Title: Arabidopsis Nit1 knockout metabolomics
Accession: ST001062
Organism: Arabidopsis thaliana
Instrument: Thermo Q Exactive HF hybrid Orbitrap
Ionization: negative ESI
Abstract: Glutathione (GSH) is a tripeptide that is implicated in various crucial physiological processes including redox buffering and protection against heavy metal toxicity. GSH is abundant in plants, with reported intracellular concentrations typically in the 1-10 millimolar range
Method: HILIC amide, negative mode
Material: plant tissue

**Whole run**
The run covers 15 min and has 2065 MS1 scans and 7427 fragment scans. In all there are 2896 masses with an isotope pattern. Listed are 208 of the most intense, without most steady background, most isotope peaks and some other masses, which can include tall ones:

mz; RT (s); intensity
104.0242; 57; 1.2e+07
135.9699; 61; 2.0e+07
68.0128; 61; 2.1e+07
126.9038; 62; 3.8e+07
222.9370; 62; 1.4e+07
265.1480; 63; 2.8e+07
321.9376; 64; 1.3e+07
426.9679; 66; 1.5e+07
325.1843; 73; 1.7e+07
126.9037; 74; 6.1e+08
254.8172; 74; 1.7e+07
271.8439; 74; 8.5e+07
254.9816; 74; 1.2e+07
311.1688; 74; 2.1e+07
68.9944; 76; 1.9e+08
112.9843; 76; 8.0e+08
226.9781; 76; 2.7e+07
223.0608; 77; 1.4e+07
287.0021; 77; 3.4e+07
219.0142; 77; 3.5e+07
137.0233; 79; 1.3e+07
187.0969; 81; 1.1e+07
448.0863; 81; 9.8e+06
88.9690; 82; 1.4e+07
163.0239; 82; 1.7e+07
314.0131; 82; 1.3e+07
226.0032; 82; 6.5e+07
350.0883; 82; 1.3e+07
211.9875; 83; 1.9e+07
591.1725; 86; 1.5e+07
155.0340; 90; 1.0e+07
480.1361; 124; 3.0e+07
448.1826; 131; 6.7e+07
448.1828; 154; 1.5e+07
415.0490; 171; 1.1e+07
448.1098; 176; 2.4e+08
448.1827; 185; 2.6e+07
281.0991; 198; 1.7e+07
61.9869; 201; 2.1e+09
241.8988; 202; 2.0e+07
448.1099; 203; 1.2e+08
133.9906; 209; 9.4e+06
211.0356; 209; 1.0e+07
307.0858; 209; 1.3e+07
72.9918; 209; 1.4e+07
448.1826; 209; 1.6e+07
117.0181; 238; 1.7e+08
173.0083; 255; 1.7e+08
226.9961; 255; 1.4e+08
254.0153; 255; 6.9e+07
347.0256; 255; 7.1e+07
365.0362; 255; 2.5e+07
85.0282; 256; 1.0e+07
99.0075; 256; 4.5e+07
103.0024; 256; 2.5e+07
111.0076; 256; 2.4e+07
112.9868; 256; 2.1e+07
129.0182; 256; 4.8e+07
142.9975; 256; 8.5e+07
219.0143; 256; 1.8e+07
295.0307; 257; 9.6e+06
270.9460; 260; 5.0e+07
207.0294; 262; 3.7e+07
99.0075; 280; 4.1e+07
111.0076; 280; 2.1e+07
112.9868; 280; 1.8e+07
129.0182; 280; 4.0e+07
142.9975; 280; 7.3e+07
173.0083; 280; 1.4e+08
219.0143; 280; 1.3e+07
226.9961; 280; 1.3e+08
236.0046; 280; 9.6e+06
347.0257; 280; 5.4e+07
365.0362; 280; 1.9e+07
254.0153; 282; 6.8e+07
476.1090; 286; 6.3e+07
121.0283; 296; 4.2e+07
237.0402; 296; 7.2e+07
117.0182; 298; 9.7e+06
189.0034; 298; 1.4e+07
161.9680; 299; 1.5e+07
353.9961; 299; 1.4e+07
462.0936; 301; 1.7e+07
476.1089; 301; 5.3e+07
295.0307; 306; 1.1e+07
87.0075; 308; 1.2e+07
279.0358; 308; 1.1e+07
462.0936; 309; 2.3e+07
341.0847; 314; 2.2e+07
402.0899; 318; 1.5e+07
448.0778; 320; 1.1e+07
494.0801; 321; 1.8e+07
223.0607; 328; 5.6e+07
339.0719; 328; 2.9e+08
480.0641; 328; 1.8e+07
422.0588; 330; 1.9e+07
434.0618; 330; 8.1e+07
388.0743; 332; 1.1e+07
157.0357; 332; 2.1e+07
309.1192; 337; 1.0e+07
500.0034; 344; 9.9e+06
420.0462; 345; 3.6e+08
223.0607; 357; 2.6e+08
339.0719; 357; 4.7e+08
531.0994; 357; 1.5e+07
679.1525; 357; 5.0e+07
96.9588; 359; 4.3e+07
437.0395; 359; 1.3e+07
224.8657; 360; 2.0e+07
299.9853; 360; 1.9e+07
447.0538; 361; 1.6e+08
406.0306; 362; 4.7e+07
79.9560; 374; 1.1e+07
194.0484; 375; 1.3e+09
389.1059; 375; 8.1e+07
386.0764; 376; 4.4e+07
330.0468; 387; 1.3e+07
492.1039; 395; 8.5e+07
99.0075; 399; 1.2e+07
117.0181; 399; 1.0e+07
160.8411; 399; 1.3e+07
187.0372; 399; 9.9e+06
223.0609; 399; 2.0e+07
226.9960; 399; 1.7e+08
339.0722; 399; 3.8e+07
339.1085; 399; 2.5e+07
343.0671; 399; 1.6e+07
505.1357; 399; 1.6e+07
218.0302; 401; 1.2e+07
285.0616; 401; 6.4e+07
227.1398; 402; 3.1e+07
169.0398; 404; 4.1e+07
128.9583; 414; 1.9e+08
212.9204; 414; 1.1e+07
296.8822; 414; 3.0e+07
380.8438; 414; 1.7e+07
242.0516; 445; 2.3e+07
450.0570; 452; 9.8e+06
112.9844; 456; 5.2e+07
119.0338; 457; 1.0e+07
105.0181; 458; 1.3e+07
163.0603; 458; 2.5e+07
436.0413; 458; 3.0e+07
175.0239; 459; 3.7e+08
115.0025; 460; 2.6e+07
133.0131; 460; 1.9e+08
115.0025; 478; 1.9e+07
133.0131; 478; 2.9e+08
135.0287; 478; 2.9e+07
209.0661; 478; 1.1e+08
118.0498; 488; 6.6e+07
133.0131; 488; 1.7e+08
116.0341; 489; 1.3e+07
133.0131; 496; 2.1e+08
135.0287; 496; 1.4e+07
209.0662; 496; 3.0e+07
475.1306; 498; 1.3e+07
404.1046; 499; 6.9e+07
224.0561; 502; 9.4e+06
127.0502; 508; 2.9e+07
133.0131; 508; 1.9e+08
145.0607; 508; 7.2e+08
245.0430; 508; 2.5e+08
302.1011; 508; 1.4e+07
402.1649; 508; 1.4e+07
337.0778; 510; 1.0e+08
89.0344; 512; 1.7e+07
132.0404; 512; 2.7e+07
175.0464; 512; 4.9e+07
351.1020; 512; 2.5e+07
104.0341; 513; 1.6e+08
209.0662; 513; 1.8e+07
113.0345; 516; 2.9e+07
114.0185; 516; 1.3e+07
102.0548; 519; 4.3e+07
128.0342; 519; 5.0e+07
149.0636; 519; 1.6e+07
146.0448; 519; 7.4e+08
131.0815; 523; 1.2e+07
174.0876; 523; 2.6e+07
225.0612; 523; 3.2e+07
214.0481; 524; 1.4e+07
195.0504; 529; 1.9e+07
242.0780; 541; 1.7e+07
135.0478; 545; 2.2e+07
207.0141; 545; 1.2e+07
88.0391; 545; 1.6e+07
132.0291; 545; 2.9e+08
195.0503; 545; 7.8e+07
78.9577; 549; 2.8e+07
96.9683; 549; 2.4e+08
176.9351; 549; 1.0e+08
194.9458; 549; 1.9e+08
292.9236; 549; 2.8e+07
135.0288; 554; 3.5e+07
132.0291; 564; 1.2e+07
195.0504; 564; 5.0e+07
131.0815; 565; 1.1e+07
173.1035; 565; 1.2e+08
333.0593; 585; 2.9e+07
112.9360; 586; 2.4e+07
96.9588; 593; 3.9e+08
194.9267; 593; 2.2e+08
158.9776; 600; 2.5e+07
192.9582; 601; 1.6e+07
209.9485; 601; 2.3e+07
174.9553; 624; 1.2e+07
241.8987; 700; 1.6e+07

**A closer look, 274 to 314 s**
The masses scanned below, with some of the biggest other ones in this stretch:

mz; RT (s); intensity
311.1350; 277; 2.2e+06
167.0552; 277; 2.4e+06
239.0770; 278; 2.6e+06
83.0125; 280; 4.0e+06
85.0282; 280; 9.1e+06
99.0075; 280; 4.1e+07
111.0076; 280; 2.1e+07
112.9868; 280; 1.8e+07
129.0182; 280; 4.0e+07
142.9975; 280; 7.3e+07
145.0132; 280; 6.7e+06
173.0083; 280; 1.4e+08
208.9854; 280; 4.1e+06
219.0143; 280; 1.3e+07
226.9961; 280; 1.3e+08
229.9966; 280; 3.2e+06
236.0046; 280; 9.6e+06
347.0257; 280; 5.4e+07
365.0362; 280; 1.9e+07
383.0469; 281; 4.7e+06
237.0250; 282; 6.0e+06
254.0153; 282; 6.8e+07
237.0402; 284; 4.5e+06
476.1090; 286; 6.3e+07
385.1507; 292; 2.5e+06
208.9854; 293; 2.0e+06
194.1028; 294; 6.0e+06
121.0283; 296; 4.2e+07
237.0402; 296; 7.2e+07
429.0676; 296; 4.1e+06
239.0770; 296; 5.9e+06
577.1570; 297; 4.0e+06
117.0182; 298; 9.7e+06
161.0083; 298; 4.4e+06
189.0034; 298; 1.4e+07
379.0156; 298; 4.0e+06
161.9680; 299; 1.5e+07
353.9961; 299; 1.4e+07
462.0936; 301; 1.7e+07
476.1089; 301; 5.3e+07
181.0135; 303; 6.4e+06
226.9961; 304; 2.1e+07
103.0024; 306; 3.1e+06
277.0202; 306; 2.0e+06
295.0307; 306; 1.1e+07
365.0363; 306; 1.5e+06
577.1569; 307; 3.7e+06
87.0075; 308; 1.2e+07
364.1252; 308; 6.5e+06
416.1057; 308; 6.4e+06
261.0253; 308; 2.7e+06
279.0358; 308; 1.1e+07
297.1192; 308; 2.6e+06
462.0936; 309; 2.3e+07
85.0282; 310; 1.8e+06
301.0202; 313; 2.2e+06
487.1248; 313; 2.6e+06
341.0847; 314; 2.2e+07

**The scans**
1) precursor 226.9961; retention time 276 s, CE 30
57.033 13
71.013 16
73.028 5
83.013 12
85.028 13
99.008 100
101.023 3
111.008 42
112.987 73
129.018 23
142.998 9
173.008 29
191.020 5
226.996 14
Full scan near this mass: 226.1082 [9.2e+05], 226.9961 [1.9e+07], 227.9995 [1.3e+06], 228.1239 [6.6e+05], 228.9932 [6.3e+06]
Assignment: C6H8ClO7-; most likely C6H9ClO7 as [M-H]-. No structure assigned. Estimated probability 0.81.
Peak formulas, by exact mass: 226.996: C6H8ClO7- (precursor); 173.008: C6H5O6-; 142.998: C5H3O5-; 129.018: C5H5O4- (CH3ClO3 lost); 112.987: C4HO4-; 111.008: C5H3O3-; 99.008: C4H3O3- (C2H5ClO4 lost); 85.028: C4H5O2- (C2H3ClO5 lost); 83.013: C4H3O2- (C2H5ClO5 lost); 73.028: C3H5O2- (C3H3ClO5 lost); 71.013: C3H3O2- (C3H5ClO5 lost); 57.033: C3H5O- (C3H3ClO6 lost)
Ranked candidates: O=C1OC(C(O)CO)C2(O)OC12O as [M+Cl]-, p=0.08; 5-[(1S)-1,2-dihydroxyethyl]-4-hydroperoxyoxolane-2,3-dione, O=C1OC(C(O)CO)C(OO)C1=O as [M+Cl]-, p=0.07; 5-[(1S)-1,2-dihydroxyethyl]-3,3-dihydroxyoxolane-2,4-dione, O=C1OC(C(O)CO)C(=O)C1(O)O as [M+Cl]-, p=0.06; O=C(O)C(O)C(O)C(Cl)C(O)C(=O)O as [M-H]- (in silico), p=0.04; something else, p=0.75

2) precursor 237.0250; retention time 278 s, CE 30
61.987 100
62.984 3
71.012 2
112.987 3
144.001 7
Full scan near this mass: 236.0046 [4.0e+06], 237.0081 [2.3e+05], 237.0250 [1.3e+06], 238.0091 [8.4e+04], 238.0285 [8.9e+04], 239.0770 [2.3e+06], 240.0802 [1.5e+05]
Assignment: Likely inorganic or metal-containing ion. Estimated probability 0.80.

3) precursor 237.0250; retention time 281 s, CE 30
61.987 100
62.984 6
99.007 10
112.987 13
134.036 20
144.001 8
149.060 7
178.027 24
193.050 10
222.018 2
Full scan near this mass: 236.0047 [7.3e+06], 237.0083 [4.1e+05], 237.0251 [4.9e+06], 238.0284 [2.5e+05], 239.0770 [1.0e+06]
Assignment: Composition C7H9O9-; not identified further. Another ion of the same compound would help confirm this. Much of the strong signal is not assigned to this ion.

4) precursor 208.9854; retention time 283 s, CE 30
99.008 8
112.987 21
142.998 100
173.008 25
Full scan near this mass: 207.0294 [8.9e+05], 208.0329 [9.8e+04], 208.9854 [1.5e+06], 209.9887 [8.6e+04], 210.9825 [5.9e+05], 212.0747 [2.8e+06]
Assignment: Tentatively Dehydroascorbic acid, O=C1OC(C(O)CO)C(=O)C1=O (C6H6O6, [M+Cl]-). Estimated probability 0.53.
Peak formulas, by exact mass: 173.008: C6H5O6- (HCl lost); 142.998: C5H3O5- (CH3ClO lost); 112.987: C4HO4- (C2H5ClO2 lost); 99.008: C4H3O3- (C2H3ClO3 lost)
Ranked candidates for C6H6O6 [M+Cl]-: Dehydroascorbic acid, O=C1OC(C(O)CO)C(=O)C1=O, p=0.53; something else, p=0.47

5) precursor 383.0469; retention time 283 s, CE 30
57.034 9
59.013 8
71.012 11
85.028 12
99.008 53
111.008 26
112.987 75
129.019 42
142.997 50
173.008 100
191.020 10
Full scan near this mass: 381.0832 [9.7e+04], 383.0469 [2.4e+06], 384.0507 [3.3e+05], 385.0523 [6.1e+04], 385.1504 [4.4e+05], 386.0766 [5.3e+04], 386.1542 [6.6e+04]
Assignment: Best ion formula, uncertain: C12H15O14-. Estimated probability 0.82.
Peak formulas, by exact mass: 173.008: C6H5O6-; 142.997: C5H3O5-; 129.019: C5H5O4-; 112.987: C4HO4-; 111.008: C5H3O3-; 99.008: C4H3O3-; 85.028: C4H5O2-; 71.012: C3H3O2-; 59.013: C2H3O2-; 57.034: C3H5O-
Ranked candidates for C6H8O7 [2M-H]-: 5-[(1S)-1,2-dihydroxyethyl]-3,4,5-trihydroxyfuran-2-one, O=C1OC(O)(C(O)CO)C(O)=C1O, p=0.19; 5-[(1S)-1,2-dihydroxyethyl]-3,3-dihydroxyoxolane-2,4-dione, O=C1OC(C(O)CO)C(=O)C1(O)O, p=0.15; 1-(hydroxymethyl)ethane-1,1,2-tricarboxylic acid, O=C(O)CC(CO)(C(=O)O)C(=O)O, p=0.05; something else, p=0.61

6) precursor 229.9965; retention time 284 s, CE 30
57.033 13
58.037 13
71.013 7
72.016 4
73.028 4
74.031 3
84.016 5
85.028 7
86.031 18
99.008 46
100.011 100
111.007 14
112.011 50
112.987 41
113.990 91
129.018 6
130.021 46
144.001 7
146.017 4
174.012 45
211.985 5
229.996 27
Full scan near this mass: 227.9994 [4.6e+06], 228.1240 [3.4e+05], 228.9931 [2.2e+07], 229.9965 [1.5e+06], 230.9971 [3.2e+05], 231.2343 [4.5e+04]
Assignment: By mass alone: 111.007 C5H3O3-, 99.008 C4H3O3-, 85.028 C4H5O2-, 71.013 C3H3O2-.

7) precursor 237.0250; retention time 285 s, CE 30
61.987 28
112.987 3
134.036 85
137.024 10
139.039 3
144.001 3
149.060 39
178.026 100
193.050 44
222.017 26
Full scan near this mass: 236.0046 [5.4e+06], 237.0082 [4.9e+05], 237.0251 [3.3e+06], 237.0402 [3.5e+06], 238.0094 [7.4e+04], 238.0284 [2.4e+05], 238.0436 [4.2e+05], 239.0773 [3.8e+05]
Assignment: Composition C7H9O9-; not identified further. Another ion of the same compound would help confirm this. Much of the strong signal is not assigned to this ion. The spectrum may be mixed.

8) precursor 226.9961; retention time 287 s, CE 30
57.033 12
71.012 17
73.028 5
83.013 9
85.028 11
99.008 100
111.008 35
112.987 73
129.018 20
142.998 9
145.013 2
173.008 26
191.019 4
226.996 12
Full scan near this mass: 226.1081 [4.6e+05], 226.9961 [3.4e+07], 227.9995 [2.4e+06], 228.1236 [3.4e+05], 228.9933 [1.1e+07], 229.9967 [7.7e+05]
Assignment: Comes out with scan 3, and together they fit one molecule, C6H8O7, as [M+HCOO]- there and [M+Cl]- here. That would make the ion C6H8ClO7-.
Peak formulas, by exact mass: 226.996: C6H8ClO7- (precursor); 173.008: C6H5O6-; 142.998: C5H3O5-; 129.018: C5H5O4- (CH3ClO3 lost); 112.987: C4HO4-; 111.008: C5H3O3-; 99.008: C4H3O3- (C2H5ClO4 lost); 85.028: C4H5O2- (C2H3ClO5 lost); 83.013: C4H3O2- (C2H5ClO5 lost); 73.028: C3H5O2- (C3H3ClO5 lost); 71.012: C3H3O2- (C3H5ClO5 lost); 57.033: C3H5O- (C3H3ClO6 lost)
Ranked candidates: O=C1OC(C(O)CO)C2(O)OC12O as [M+Cl]-, p=0.08; 5-[(1S)-1,2-dihydroxyethyl]-4-hydroperoxyoxolane-2,3-dione, O=C1OC(C(O)CO)C(OO)C1=O as [M+Cl]-, p=0.07; 5-[(1S)-1,2-dihydroxyethyl]-3,3-dihydroxyoxolane-2,4-dione, O=C1OC(C(O)CO)C(=O)C1(O)O as [M+Cl]-, p=0.06; O=C(O)C(O)C(O)C(Cl)C(O)C(=O)O as [M-H]- (in silico), p=0.04; something else, p=0.75

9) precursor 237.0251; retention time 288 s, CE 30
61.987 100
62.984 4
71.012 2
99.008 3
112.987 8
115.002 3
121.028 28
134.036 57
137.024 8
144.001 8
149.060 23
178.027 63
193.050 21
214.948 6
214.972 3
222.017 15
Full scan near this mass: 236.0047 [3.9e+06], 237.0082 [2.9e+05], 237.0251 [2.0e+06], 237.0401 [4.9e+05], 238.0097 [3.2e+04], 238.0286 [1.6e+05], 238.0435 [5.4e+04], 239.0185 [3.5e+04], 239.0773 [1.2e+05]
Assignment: Composition C7H9O9-; not identified further. Another ion of the same compound would help confirm this. Much of the strong signal is not assigned to this ion.

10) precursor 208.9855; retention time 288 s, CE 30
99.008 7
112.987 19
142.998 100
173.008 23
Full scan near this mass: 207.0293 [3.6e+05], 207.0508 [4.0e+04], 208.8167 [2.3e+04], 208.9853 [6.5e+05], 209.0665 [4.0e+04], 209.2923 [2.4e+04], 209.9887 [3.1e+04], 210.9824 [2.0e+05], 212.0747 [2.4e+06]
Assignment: Tentatively Dehydroascorbic acid, O=C1OC(C(O)CO)C(=O)C1=O (C6H6O6, [M+Cl]-). Estimated probability 0.53.
Peak formulas, by exact mass: 173.008: C6H5O6- (HCl lost); 142.998: C5H3O5- (CH3ClO lost); 112.987: C4HO4- (C2H5ClO2 lost); 99.008: C4H3O3- (C2H3ClO3 lost)
Ranked candidates for C6H6O6 [M+Cl]-: Dehydroascorbic acid, O=C1OC(C(O)CO)C(=O)C1=O, p=0.53; something else, p=0.47

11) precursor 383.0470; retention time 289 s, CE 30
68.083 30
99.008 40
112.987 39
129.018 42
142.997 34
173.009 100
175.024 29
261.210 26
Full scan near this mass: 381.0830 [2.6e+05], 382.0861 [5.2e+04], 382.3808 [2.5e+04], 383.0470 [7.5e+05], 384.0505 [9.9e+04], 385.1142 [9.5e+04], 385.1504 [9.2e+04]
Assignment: Best ion formula, uncertain: C12H15O14-. Estimated probability 0.82.
Peak formulas, by exact mass: 175.024: C6H7O6-; 173.009: C6H5O6-; 142.997: C5H3O5-; 129.018: C5H5O4-; 112.987: C4HO4-; 99.008: C4H3O3-
Ranked candidates for C6H8O7 [2M-H]-: 5-[(1S)-1,2-dihydroxyethyl]-3,4,5-trihydroxyfuran-2-one, O=C1OC(O)(C(O)CO)C(O)=C1O, p=0.19; 5-[(1S)-1,2-dihydroxyethyl]-3,3-dihydroxyoxolane-2,4-dione, O=C1OC(C(O)CO)C(=O)C1(O)O, p=0.15; 1-(hydroxymethyl)ethane-1,1,2-tricarboxylic acid, O=C(O)CC(CO)(C(=O)O)C(=O)O, p=0.05; something else, p=0.61

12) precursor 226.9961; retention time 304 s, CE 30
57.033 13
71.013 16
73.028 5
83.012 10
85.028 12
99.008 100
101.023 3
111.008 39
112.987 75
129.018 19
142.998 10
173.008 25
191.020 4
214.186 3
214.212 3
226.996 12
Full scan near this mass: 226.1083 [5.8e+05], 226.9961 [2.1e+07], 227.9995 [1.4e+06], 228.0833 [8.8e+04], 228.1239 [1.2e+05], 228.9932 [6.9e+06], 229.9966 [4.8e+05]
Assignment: C6H8ClO7-; most likely C6H9ClO7 as [M-H]-. No structure assigned. Estimated probability 0.81.
Peak formulas, by exact mass: 226.996: C6H8ClO7- (precursor); 173.008: C6H5O6-; 142.998: C5H3O5-; 129.018: C5H5O4- (CH3ClO3 lost); 112.987: C4HO4-; 111.008: C5H3O3-; 99.008: C4H3O3- (C2H5ClO4 lost); 85.028: C4H5O2- (C2H3ClO5 lost); 83.012: C4H3O2- (C2H5ClO5 lost); 73.028: C3H5O2- (C3H3ClO5 lost); 71.013: C3H3O2- (C3H5ClO5 lost); 57.033: C3H5O- (C3H3ClO6 lost)
Ranked candidates: O=C1OC(C(O)CO)C2(O)OC12O as [M+Cl]-, p=0.08; 5-[(1S)-1,2-dihydroxyethyl]-4-hydroperoxyoxolane-2,3-dione, O=C1OC(C(O)CO)C(OO)C1=O as [M+Cl]-, p=0.07; 5-[(1S)-1,2-dihydroxyethyl]-3,3-dihydroxyoxolane-2,4-dione, O=C1OC(C(O)CO)C(=O)C1(O)O as [M+Cl]-, p=0.06; O=C(O)C(O)C(O)C(Cl)C(O)C(=O)O as [M-H]- (in silico), p=0.04; something else, p=0.75

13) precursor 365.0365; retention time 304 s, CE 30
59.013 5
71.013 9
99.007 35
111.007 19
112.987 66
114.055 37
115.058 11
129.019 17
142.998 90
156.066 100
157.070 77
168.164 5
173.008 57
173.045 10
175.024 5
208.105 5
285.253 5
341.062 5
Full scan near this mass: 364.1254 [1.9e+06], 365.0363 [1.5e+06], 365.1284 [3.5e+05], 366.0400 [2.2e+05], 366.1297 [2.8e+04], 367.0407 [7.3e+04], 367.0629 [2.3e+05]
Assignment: Best ion formula, uncertain: C12H13O13-. Another ion of the same compound would help confirm this. Estimated probability 0.88.
Peak formulas, by exact mass: 175.024: C6H7O6- (C6H6O7 lost); 173.008: C6H5O6- (C6H8O7 lost); 142.998: C5H3O5-; 129.019: C5H5O4-; 112.987: C4HO4-; 111.007: C5H3O3-; 99.007: C4H3O3-; 71.013: C3H3O2-; 59.013: C2H3O2-

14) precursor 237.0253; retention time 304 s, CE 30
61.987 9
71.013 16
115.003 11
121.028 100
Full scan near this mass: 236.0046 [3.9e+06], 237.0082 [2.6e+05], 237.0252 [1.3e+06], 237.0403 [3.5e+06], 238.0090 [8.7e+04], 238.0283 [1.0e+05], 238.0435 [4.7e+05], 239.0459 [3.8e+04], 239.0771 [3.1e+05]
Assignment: Best ion formula, uncertain: C7H9O9-. Another ion of the same compound would help confirm this. The spectrum may be mixed.

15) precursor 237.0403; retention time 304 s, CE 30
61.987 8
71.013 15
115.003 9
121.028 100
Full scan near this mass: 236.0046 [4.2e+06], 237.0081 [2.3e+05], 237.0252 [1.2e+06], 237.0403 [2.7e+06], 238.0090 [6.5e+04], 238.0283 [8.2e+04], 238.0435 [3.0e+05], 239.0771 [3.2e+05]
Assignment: Tentatively 2-(benzoyloxy)butanedioic acid, O=C(O)CC(OC(=O)c1ccccc1)C(=O)O (C11H10O6, [M-H]-). Estimated probability 0.70. Likely class: Benzene and substituted derivatives.
Peak formulas, by exact mass: 121.028: C7H5O2- (C4H4O4 lost); 115.003: C4H3O4- (C7H6O2 lost); 71.013: C3H3O2- (C8H6O4 lost)
Ranked candidates for C11H10O6 [M-H]-: 2-(benzoyloxy)butanedioic acid, O=C(O)CC(OC(=O)c1ccccc1)C(=O)O, p=0.70; something else, p=0.30

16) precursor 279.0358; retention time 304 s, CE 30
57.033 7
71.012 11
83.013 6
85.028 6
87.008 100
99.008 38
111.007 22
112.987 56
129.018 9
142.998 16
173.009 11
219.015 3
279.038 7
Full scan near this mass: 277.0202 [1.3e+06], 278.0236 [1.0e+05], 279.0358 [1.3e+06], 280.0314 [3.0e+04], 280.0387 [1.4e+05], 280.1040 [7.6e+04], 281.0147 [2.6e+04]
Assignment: Best ion formula, uncertain: C9H11O10-. Another ion of the same compound would help confirm this. Estimated probability 0.90.
Peak formulas, by exact mass: 173.009: C6H5O6- (C3H6O4 lost); 142.998: C5H3O5- (C4H8O5 lost); 129.018: C5H5O4- (C4H6O6 lost); 112.987: C4HO4- (C5H10O6 lost); 111.007: C5H3O3- (C4H8O7 lost); 99.008: C4H3O3- (C5H8O7 lost); 87.008: C3H3O3- (C6H8O7 lost); 85.028: C4H5O2- (C5H6O8 lost); 83.013: C4H3O2- (C5H8O8 lost); 71.012: C3H3O2-; 57.033: C3H5O-

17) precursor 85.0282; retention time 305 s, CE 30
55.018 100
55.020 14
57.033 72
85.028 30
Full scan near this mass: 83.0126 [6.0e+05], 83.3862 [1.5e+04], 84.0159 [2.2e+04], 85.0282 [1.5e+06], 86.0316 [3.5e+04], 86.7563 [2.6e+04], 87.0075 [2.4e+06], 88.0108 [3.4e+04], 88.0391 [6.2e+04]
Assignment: C4H5O2-; most likely C4H6O2 as [M-H]-. No structure assigned. Estimated probability 0.72.
Peak formulas, by exact mass: 85.028: C4H5O2- (precursor); 57.033: C3H5O- (CO lost); 55.018: C3H3O- (CH2O lost)

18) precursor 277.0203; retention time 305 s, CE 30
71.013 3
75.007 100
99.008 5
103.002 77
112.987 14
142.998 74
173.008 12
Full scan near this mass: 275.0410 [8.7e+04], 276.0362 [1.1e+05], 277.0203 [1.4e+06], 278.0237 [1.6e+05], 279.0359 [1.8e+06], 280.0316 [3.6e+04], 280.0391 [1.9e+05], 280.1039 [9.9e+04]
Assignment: C9H9O10-; most likely C9H10O10 as [M-H]-. No structure assigned. Estimated probability 0.71.
Peak formulas, by exact mass: 173.008: C6H5O6- (C3H4O4 lost); 142.998: C5H3O5- (C4H6O5 lost); 112.987: C4HO4- (C5H8O6 lost); 103.002: C3H3O4- (C6H6O6 lost); 99.008: C4H3O3- (C5H6O7 lost); 75.007: C2H3O3-

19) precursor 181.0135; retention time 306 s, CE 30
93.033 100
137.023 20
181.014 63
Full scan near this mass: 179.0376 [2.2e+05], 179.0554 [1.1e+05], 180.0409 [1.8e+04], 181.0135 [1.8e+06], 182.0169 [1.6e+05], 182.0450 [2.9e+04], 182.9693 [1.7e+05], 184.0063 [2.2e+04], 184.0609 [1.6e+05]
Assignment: C8H5O5-; most likely C8H6O5 as [M-H]-. No structure assigned. Estimated probability 0.86.
Peak formulas, by exact mass: 181.014: C8H5O5- (precursor); 137.023: C7H5O3- (CO2 lost); 93.033: C6H5O- (C2O4 lost)
Ranked candidates for C8H6O5 [M-H]-: 2-hydroxyisophthalic acid, O=C(O)c1cccc(C(=O)O)c1O, p=0.22; 4-Hydroxyisophthalic acid, O=C(O)c1ccc(O)c(C(=O)O)c1, p=0.08; 5-Hydroxyisophthalic acid, O=C(O)c1cc(O)cc(C(=O)O)c1, p=0.07; 3-Hydroxyphthalic acid, O=C(O)c1cccc(O)c1C(=O)O, p=0.06; 2-Hydroxyterephthalic acid, O=C(O)c1ccc(C(=O)O)c(O)c1, p=0.05; something else, p=0.52

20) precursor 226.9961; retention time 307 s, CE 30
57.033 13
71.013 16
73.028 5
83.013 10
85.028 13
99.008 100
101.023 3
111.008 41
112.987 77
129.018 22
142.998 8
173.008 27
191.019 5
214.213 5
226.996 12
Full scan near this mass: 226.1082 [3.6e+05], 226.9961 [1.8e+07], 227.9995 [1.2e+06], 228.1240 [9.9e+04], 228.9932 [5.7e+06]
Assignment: C6H8ClO7-; most likely C6H9ClO7 as [M-H]-. No structure assigned. Estimated probability 0.81.
Peak formulas, by exact mass: 226.996: C6H8ClO7- (precursor); 191.019: C6H7O7- (HCl lost); 173.008: C6H5O6-; 142.998: C5H3O5-; 129.018: C5H5O4- (CH3ClO3 lost); 112.987: C4HO4-; 111.008: C5H3O3-; 99.008: C4H3O3- (C2H5ClO4 lost); 85.028: C4H5O2- (C2H3ClO5 lost); 83.013: C4H3O2- (C2H5ClO5 lost); 73.028: C3H5O2- (C3H3ClO5 lost); 71.013: C3H3O2- (C3H5ClO5 lost); 57.033: C3H5O- (C3H3ClO6 lost)
Ranked candidates: O=C1OC(C(O)CO)C2(O)OC12O as [M+Cl]-, p=0.08; 5-[(1S)-1,2-dihydroxyethyl]-4-hydroperoxyoxolane-2,3-dione, O=C1OC(C(O)CO)C(OO)C1=O as [M+Cl]-, p=0.07; 5-[(1S)-1,2-dihydroxyethyl]-3,3-dihydroxyoxolane-2,4-dione, O=C1OC(C(O)CO)C(=O)C1(O)O as [M+Cl]-, p=0.06; O=C(O)C(O)C(O)C(Cl)C(O)C(=O)O as [M-H]- (in silico), p=0.04; something else, p=0.75

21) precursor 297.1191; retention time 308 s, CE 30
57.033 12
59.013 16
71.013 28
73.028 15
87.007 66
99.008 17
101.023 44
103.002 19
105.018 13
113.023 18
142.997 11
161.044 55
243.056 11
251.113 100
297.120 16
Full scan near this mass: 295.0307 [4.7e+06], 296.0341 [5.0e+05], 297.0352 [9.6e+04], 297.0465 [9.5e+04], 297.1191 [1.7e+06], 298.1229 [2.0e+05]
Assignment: Composition C11H21O9-; not identified further. Estimated probability 1.00.
Peak formulas, by exact mass: 297.120: C11H21O9- (precursor); 161.044: C6H9O5- (C5H12O4 lost); 142.997: C5H3O5-; 113.023: C5H5O3-; 105.018: C3H5O4- (C8H16O5 lost); 103.002: C3H3O4- (C8H18O5 lost); 101.023: C4H5O3- (C7H16O6 lost); 99.008: C4H3O3-; 87.007: C3H3O3-; 73.028: C3H5O2-; 71.013: C3H3O2-; 59.013: C2H3O2-; 57.033: C3H5O-

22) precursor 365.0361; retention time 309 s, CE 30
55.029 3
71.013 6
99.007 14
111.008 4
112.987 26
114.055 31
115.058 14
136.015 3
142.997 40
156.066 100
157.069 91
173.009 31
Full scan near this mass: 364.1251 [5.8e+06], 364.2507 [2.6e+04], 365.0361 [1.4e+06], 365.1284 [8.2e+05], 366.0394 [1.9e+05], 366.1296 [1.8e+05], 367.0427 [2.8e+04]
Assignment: Best ion formula, uncertain: C12H13O13-. Another ion of the same compound would help confirm this. Much of the strong signal is not assigned to this ion.

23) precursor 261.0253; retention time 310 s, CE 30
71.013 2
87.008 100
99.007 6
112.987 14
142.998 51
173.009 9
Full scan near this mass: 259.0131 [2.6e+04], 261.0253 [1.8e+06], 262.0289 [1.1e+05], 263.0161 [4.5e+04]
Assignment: C9H9O9-; most likely C9H10O9 as [M-H]-. No structure assigned. Estimated probability 0.86.
Peak formulas, by exact mass: 173.009: C6H5O6- (C3H4O3 lost); 142.998: C5H3O5- (C4H6O4 lost); 112.987: C4HO4- (C5H8O5 lost); 99.007: C4H3O3- (C5H6O6 lost); 87.008: C3H3O3- (C6H6O6 lost)

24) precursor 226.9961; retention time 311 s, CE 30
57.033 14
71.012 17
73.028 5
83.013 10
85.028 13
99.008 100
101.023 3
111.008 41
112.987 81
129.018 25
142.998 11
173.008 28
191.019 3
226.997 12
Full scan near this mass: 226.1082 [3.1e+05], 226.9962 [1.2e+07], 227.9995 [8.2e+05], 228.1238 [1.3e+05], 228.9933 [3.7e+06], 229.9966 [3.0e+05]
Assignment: C6H8ClO7-; most likely C6H9ClO7 as [M-H]-. No structure assigned. Estimated probability 0.81.
Peak formulas, by exact mass: 226.997: C6H8ClO7- (precursor); 173.008: C6H5O6-; 142.998: C5H3O5-; 129.018: C5H5O4- (CH3ClO3 lost); 112.987: C4HO4-; 111.008: C5H3O3-; 99.008: C4H3O3- (C2H5ClO4 lost); 85.028: C4H5O2- (C2H3ClO5 lost); 83.013: C4H3O2- (C2H5ClO5 lost); 73.028: C3H5O2- (C3H3ClO5 lost); 71.012: C3H3O2- (C3H5ClO5 lost); 57.033: C3H5O- (C3H3ClO6 lost)
Ranked candidates: O=C1OC(C(O)CO)C2(O)OC12O as [M+Cl]-, p=0.08; 5-[(1S)-1,2-dihydroxyethyl]-4-hydroperoxyoxolane-2,3-dione, O=C1OC(C(O)CO)C(OO)C1=O as [M+Cl]-, p=0.07; 5-[(1S)-1,2-dihydroxyethyl]-3,3-dihydroxyoxolane-2,4-dione, O=C1OC(C(O)CO)C(=O)C1(O)O as [M+Cl]-, p=0.06; O=C(O)C(O)C(O)C(Cl)C(O)C(=O)O as [M-H]- (in silico), p=0.04; something else, p=0.75

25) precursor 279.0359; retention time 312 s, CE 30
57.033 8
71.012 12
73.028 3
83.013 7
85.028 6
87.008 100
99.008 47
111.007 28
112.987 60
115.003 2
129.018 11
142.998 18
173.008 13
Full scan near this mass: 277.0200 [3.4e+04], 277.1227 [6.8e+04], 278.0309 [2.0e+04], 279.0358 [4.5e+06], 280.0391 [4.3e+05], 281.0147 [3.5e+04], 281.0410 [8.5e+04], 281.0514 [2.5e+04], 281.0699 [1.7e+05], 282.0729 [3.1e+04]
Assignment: Best ion formula, uncertain: C9H11O10-. Another ion of the same compound would help confirm this. Estimated probability 0.89.
Peak formulas, by exact mass: 173.008: C6H5O6- (C3H6O4 lost); 142.998: C5H3O5- (C4H8O5 lost); 129.018: C5H5O4- (C4H6O6 lost); 112.987: C4HO4- (C5H10O6 lost); 111.007: C5H3O3- (C4H8O7 lost); 99.008: C4H3O3- (C5H8O7 lost); 87.008: C3H3O3- (C6H8O7 lost); 85.028: C4H5O2- (C5H6O8 lost); 83.013: C4H3O2- (C5H8O8 lost); 71.012: C3H3O2-; 57.033: C3H5O-

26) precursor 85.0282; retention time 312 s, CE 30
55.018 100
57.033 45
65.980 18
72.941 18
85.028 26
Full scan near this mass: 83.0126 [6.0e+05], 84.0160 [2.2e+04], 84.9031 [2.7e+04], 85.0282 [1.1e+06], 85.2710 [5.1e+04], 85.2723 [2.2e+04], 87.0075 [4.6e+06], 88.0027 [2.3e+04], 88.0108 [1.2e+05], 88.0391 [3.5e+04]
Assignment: C4H5O2-; most likely C4H6O2 as [M-H]-. No structure assigned. Estimated probability 0.72.
Peak formulas, by exact mass: 85.028: C4H5O2- (precursor); 57.033: C3H5O- (CO lost); 55.018: C3H3O- (CH2O lost)

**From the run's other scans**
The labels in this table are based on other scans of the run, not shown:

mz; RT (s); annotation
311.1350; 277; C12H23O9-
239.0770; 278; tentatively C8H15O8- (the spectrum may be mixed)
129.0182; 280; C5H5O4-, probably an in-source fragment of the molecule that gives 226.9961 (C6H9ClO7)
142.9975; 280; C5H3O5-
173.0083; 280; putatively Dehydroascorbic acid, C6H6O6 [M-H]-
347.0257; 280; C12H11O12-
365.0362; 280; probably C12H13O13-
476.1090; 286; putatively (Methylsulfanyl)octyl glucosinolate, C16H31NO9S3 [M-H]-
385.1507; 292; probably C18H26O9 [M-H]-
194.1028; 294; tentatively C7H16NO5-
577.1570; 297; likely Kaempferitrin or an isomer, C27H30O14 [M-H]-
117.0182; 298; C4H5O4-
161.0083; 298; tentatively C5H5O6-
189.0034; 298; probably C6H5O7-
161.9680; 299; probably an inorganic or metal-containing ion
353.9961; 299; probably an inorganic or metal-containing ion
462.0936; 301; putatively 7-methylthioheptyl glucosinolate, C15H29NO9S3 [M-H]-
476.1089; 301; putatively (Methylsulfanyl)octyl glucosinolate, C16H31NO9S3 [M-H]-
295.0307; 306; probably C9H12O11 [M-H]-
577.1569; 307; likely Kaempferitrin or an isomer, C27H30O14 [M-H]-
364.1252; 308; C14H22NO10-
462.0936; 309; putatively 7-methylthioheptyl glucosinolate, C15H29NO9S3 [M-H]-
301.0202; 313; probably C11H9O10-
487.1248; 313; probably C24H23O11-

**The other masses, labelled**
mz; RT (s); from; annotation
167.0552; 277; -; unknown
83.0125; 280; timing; probably an in-source fragment of the molecule that gives 226.9961 (C6H9ClO7)
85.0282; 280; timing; probably an in-source fragment of the molecule that gives 226.9961 (C6H9ClO7)
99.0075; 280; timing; probably an in-source fragment of the molecule that gives 226.9961 (C6H9ClO7)
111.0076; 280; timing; probably an in-source fragment of the molecule that gives 226.9961 (C6H9ClO7)
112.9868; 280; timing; probably an in-source fragment of the molecule that gives 226.9961 (C6H9ClO7)
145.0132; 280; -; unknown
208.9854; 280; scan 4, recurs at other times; tentatively Dehydroascorbic acid, C6H6O6 [M+Cl]- (perhaps background, or a peak's tail)
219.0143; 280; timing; probably [M+HCOO]- of the molecule that gives 173.0083 (putatively Dehydroascorbic acid)
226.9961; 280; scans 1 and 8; probably C6H9ClO7 [M-H]-
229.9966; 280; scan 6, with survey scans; probably an isotope peak of 226.9961
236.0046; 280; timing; probably [M+NO3]- of the molecule that gives 173.0083 (putatively Dehydroascorbic acid)
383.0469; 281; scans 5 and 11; tentatively C12H15O14-
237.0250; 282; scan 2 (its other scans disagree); probably an inorganic or metal-containing ion
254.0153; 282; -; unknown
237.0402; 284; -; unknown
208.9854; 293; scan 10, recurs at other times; tentatively Dehydroascorbic acid, C6H6O6 [M+Cl]- (perhaps background, or a peak's tail)
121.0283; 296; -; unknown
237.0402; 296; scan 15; tentatively 2-(benzoyloxy)butanedioic acid, C11H10O6 [M-H]-
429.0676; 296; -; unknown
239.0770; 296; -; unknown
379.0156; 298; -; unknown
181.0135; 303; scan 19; probably C8H6O5 [M-H]-
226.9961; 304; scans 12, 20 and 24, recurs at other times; probably C6H9ClO7 [M-H]- (perhaps background, or a peak's tail)
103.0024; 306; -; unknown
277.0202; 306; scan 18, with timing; probably [M-H-H2O]- of the molecule that gives 295.0307 (C9H12O11)
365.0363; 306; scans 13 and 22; tentatively C12H13O13-
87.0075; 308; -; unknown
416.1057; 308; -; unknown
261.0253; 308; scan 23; probably C9H10O9 [M-H]-
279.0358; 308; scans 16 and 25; tentatively C9H11O10-
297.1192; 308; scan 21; C11H21O9-
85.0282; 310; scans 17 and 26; probably C4H6O2 [M-H]-
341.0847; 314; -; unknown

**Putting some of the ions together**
- At 280 s, 3 masses probably come from one molecule, putatively Dehydroascorbic acid (C6H6O6): 173.0083 [M-H]-, 219.0143 [M+HCOO]- and 236.0046 [M+NO3]-.
- At 280 s, 7 masses probably come from one molecule, C6H9ClO7: 226.9961 [M-H]-, 83.0125 fragment, 85.0282 fragment, 99.0075 fragment, 111.0076 fragment, 112.9868 fragment and 129.0182 fragment.
- At 306 s, 2 masses probably come from one molecule, C9H12O11: 295.0307 [M-H]- and 277.0202 [M-H-H2O]-.